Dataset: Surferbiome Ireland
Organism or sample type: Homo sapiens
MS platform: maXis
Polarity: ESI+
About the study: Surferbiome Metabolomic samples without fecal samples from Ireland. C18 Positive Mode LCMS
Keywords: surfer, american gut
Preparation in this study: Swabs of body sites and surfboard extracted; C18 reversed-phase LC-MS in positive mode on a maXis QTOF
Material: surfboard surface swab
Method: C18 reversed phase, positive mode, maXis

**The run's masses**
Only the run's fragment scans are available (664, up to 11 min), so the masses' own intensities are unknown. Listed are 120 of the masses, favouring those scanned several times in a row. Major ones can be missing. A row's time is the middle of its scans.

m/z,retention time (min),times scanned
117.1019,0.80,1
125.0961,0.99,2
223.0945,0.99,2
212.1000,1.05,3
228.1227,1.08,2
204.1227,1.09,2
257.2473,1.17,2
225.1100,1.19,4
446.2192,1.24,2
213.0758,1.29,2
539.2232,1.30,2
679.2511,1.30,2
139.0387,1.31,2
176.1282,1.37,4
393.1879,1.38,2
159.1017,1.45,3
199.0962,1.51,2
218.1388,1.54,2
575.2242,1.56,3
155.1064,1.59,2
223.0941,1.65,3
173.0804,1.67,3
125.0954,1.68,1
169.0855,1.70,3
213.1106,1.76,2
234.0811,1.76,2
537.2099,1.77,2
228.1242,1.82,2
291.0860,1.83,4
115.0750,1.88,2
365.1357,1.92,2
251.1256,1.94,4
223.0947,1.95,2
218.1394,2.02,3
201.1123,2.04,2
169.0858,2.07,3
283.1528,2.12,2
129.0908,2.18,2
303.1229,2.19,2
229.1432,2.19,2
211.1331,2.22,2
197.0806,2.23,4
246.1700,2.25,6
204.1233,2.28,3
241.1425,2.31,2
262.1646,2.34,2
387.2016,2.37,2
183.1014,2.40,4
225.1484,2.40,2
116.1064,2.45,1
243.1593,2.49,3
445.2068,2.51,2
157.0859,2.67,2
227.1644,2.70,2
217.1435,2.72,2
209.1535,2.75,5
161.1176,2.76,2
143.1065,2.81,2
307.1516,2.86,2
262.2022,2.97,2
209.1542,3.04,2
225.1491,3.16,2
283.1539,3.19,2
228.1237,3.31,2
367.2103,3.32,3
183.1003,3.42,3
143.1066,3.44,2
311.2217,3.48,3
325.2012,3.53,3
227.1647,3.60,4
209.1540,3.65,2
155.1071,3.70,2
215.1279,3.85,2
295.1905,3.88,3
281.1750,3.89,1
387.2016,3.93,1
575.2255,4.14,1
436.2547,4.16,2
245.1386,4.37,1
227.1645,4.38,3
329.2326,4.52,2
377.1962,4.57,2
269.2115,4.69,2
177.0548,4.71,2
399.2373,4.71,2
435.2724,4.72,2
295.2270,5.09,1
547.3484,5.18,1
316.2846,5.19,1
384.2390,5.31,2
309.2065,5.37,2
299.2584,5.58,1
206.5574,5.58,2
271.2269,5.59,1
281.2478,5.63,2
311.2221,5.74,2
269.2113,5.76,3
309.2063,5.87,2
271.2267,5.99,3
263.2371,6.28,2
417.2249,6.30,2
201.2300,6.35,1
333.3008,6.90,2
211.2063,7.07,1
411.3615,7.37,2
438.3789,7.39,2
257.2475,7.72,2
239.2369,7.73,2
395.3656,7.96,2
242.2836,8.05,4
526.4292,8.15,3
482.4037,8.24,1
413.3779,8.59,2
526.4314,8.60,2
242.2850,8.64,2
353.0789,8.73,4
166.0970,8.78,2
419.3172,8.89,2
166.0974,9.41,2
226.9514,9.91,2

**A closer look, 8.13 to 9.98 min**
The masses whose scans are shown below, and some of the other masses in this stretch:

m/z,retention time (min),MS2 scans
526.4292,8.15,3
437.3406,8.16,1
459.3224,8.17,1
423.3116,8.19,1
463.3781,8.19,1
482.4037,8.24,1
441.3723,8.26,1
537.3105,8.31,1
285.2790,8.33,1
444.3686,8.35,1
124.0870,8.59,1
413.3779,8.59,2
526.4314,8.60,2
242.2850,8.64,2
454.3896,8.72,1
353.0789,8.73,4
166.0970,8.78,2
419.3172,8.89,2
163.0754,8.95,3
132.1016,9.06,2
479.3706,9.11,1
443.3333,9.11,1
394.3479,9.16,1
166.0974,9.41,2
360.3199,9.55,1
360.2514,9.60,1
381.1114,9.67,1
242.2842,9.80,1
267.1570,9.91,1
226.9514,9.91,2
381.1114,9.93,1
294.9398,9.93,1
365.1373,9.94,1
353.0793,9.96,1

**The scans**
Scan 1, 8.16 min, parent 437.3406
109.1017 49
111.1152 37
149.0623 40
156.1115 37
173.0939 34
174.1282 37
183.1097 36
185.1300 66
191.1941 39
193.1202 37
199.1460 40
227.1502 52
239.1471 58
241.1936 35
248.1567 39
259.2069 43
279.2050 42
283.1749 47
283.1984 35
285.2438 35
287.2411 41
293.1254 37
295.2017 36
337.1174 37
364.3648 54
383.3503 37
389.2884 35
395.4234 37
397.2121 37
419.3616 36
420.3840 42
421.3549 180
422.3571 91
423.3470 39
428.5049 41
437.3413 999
By mass alone: 174.1282 C12H16N+, 109.1017 C8H13+.

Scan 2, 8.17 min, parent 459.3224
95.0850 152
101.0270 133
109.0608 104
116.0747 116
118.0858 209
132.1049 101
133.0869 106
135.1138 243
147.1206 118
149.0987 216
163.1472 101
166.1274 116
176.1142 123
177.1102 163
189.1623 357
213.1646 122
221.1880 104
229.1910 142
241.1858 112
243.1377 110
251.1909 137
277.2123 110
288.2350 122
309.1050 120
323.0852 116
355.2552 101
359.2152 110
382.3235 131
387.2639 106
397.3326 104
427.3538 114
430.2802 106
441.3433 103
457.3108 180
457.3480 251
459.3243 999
Best ion formula, uncertain: C27H43N2O4+.

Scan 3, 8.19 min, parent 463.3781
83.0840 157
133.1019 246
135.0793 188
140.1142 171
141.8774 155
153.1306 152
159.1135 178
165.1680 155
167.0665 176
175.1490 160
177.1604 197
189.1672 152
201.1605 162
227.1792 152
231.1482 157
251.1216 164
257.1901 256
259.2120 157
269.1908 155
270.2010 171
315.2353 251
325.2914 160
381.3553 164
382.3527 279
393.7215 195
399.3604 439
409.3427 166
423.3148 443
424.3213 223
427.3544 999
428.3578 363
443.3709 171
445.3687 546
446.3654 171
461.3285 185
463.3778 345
Best ion formula, uncertain: C29H51O4+. Much of the strong signal is not assigned to this ion.

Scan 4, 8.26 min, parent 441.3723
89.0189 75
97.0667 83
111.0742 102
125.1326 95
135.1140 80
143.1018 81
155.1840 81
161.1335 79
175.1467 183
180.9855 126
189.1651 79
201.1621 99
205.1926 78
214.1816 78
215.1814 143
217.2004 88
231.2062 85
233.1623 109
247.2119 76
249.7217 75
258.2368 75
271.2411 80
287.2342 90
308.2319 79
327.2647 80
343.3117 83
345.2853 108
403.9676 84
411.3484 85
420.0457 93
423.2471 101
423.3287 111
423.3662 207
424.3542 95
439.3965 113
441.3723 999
The ion is C30H49O2+. A better scan would help confirm this.

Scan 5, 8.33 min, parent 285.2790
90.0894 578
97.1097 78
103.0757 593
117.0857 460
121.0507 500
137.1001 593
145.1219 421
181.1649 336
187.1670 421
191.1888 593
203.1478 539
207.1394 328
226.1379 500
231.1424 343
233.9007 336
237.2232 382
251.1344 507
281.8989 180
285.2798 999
Best ion formula, uncertain: C18H37O2+. Much of the strong signal is not assigned to this ion.

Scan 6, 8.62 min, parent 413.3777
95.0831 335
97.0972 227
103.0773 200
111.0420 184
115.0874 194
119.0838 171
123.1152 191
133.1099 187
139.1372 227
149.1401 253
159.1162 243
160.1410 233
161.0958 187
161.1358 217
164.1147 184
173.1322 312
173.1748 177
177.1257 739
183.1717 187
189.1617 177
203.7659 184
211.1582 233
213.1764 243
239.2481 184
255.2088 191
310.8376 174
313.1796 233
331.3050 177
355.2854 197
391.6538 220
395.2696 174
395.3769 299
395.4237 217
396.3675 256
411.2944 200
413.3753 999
Best ion formula, uncertain: C29H49O+. Much of the strong signal is not assigned to this ion.

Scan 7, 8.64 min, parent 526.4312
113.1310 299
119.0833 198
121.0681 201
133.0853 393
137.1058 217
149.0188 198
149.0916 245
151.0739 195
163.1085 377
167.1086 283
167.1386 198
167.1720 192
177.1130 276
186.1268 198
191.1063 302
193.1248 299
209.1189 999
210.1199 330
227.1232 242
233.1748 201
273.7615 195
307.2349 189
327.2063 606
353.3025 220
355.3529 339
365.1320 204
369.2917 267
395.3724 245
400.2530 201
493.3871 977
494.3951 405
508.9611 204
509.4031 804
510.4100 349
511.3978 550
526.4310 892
Neutral losses: NH3 to 509.4031. By mass alone: 149.0916 C5H13N2O3+.

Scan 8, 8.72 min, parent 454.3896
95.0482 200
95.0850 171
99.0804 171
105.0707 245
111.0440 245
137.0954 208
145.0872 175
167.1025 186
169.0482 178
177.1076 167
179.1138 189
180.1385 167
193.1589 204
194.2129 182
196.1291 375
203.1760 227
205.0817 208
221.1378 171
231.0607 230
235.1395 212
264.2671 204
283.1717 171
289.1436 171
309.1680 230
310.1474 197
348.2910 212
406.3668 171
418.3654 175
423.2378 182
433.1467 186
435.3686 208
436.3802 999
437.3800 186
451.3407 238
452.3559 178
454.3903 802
Best ion formula, uncertain: C27H52NO4+.

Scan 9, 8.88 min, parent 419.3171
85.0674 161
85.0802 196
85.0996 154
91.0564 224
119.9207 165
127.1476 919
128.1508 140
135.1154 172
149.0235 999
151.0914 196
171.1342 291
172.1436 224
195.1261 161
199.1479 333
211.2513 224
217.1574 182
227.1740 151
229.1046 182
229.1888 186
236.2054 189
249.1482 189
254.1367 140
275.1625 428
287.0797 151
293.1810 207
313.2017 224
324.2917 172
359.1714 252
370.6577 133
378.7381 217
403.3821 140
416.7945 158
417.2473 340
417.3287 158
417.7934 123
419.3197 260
The ion is C26H43O4+. Much of the strong signal is not assigned to this ion.

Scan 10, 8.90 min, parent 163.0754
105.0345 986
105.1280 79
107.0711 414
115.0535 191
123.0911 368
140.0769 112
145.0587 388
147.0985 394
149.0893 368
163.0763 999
The ion is C10H11O2+. Possibly formed in the source.

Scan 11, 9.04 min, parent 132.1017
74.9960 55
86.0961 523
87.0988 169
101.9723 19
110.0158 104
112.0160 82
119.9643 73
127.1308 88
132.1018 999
Ion C6H14NO2+, likely [M+H]+ of C6H13NO2; structure open.

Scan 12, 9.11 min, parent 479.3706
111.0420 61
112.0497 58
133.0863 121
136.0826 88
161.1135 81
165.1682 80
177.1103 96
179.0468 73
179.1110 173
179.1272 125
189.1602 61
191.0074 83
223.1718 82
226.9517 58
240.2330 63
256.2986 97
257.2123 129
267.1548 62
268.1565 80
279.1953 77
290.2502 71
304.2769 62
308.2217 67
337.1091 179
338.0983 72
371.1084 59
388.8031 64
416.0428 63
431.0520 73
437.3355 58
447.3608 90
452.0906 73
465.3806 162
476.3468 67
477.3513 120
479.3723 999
Best ion formula, uncertain: C27H52NaO5+. This ion alone may not settle the call.

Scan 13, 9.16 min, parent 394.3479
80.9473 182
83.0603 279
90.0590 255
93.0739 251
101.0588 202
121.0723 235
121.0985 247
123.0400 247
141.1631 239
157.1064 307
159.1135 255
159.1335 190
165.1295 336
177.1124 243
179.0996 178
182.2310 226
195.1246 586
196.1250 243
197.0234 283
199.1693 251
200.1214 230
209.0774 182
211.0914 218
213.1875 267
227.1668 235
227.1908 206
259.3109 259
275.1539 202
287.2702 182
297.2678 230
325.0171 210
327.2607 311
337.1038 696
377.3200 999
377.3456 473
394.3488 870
Neutral losses: NH3 to 377.3200. By mass alone: 141.1631 C10H21+, 83.0603 C4H7N2+.

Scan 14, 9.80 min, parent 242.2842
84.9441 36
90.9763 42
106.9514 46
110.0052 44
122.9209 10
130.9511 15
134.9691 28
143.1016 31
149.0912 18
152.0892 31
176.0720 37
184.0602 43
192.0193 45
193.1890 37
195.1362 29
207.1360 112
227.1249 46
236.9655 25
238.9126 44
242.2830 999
Best ion formula, uncertain: C16H36N+.

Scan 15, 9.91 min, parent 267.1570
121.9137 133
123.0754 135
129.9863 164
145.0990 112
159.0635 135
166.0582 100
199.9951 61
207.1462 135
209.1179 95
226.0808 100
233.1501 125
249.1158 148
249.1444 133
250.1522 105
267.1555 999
Best ion formula, uncertain: C13H24NaO4+. The call may need more than this one scan.

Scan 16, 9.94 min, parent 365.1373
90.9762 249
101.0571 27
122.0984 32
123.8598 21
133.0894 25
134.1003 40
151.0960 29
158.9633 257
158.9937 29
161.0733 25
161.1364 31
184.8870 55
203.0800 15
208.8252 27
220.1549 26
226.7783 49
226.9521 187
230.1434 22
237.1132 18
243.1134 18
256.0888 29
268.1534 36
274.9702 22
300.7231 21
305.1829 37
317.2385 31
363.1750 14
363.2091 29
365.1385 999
Best ion formula, uncertain: C20H22NaO5+. This ion alone may not settle the call.

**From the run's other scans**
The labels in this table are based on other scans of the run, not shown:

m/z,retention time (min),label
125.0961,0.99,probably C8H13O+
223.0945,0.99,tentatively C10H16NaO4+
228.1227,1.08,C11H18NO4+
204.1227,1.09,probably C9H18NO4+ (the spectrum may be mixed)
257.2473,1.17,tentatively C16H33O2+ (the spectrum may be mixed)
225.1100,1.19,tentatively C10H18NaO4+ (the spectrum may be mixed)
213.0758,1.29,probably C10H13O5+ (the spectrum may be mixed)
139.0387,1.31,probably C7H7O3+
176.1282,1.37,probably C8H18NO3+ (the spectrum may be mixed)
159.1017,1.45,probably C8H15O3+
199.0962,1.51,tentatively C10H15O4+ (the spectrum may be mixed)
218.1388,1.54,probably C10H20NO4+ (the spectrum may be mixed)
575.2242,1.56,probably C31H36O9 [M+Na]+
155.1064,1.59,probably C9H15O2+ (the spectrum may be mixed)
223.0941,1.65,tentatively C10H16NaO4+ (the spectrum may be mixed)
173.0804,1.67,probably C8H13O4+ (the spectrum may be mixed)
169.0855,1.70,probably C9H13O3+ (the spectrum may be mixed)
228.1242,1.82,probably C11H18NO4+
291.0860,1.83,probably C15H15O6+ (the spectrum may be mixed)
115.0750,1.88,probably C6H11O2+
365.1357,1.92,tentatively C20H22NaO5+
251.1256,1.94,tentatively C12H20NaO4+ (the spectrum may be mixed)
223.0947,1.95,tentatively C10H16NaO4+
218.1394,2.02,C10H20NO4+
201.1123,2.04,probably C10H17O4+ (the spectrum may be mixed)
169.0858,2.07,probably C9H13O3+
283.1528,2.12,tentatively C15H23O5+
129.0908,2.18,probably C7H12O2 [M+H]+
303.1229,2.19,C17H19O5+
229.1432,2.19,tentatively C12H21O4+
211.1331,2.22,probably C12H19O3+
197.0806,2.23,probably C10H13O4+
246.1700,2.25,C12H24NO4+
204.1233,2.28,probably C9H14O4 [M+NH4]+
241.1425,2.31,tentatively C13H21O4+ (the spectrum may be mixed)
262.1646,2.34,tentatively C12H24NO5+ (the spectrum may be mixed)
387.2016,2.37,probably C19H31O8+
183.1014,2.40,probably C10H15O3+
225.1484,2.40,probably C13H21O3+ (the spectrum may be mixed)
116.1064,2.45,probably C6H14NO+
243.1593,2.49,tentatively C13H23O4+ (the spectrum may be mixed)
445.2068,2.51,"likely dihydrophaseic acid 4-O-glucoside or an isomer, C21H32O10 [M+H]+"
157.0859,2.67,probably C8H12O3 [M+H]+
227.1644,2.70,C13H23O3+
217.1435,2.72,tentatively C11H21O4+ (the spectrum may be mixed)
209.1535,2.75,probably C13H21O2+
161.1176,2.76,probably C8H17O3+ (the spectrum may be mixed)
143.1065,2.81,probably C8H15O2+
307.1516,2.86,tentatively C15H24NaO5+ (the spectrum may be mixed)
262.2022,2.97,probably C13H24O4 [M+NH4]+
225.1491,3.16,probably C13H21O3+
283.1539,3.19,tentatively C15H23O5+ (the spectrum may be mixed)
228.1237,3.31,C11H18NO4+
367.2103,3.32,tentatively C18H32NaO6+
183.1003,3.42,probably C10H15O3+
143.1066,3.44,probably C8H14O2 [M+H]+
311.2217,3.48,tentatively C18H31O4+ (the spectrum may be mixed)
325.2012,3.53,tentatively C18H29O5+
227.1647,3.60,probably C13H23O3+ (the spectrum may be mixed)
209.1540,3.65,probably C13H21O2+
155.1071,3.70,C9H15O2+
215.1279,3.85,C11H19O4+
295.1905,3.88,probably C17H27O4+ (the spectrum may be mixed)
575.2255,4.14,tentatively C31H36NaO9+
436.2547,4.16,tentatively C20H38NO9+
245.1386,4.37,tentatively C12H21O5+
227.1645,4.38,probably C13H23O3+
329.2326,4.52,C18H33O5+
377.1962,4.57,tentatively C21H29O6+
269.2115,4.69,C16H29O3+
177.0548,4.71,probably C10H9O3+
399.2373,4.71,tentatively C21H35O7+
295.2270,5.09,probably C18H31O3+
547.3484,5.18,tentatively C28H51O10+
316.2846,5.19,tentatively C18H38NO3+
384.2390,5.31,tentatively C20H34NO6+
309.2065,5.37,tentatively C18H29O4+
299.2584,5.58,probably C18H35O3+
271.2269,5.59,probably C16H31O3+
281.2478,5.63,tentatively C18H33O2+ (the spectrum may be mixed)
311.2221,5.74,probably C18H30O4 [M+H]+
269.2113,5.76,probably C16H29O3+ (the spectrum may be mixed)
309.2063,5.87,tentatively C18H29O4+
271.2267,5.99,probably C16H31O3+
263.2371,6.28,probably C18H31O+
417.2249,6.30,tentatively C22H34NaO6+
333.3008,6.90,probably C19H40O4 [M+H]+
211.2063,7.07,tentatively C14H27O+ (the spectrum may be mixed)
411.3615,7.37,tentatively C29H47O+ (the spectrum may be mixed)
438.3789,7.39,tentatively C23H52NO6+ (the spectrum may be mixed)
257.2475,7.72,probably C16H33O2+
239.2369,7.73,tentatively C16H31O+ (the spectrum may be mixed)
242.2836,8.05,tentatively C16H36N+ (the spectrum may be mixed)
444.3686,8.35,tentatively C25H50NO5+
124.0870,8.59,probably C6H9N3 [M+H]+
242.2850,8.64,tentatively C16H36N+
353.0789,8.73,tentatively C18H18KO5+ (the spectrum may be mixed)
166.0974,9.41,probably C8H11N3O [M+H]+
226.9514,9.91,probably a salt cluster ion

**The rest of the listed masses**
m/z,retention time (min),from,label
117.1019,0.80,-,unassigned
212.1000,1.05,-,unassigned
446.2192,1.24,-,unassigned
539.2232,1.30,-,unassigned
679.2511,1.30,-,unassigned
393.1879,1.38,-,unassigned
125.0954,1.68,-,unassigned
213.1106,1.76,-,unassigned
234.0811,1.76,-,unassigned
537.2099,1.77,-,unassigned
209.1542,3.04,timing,probably [M+H-2H2O]+ of the molecule that gives 262.2022 (C13H24O4)
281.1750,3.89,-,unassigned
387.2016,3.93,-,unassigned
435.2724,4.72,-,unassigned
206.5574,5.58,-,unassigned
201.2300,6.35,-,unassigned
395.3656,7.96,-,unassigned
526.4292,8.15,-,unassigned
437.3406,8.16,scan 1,unassigned
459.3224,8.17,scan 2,tentatively C27H43N2O4+
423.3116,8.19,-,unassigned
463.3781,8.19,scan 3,tentatively C29H51O4+ (the spectrum may be mixed)
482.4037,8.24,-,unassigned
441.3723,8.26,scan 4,probably C30H49O2+
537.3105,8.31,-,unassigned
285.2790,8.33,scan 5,tentatively C18H37O2+ (the spectrum may be mixed)
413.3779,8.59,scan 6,tentatively C29H49O+ (the spectrum may be mixed)
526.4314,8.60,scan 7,unassigned
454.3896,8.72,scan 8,tentatively C27H52NO4+
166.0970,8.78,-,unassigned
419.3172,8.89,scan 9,probably C26H43O4+ (the spectrum may be mixed)
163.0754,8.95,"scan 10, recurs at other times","probably C10H11O2+ (perhaps background, or a peak's tail)"
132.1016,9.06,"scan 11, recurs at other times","probably C6H13NO2 [M+H]+ (perhaps background, or a peak's tail)"
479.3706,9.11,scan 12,tentatively C27H52NaO5+
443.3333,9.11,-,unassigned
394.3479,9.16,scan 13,unassigned
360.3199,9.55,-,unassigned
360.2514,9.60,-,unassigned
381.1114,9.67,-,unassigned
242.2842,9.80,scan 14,tentatively C16H36N+
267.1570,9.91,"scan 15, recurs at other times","tentatively C13H24NaO4+ (perhaps background, or a peak's tail)"
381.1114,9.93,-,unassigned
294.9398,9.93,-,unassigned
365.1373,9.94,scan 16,tentatively C20H22NaO5+
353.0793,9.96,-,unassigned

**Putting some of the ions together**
- At 2.97 min, 2 masses probably come from one molecule, C13H24O4: 262.2022 [M+NH4]+ and 209.1542 [M+H-2H2O]+.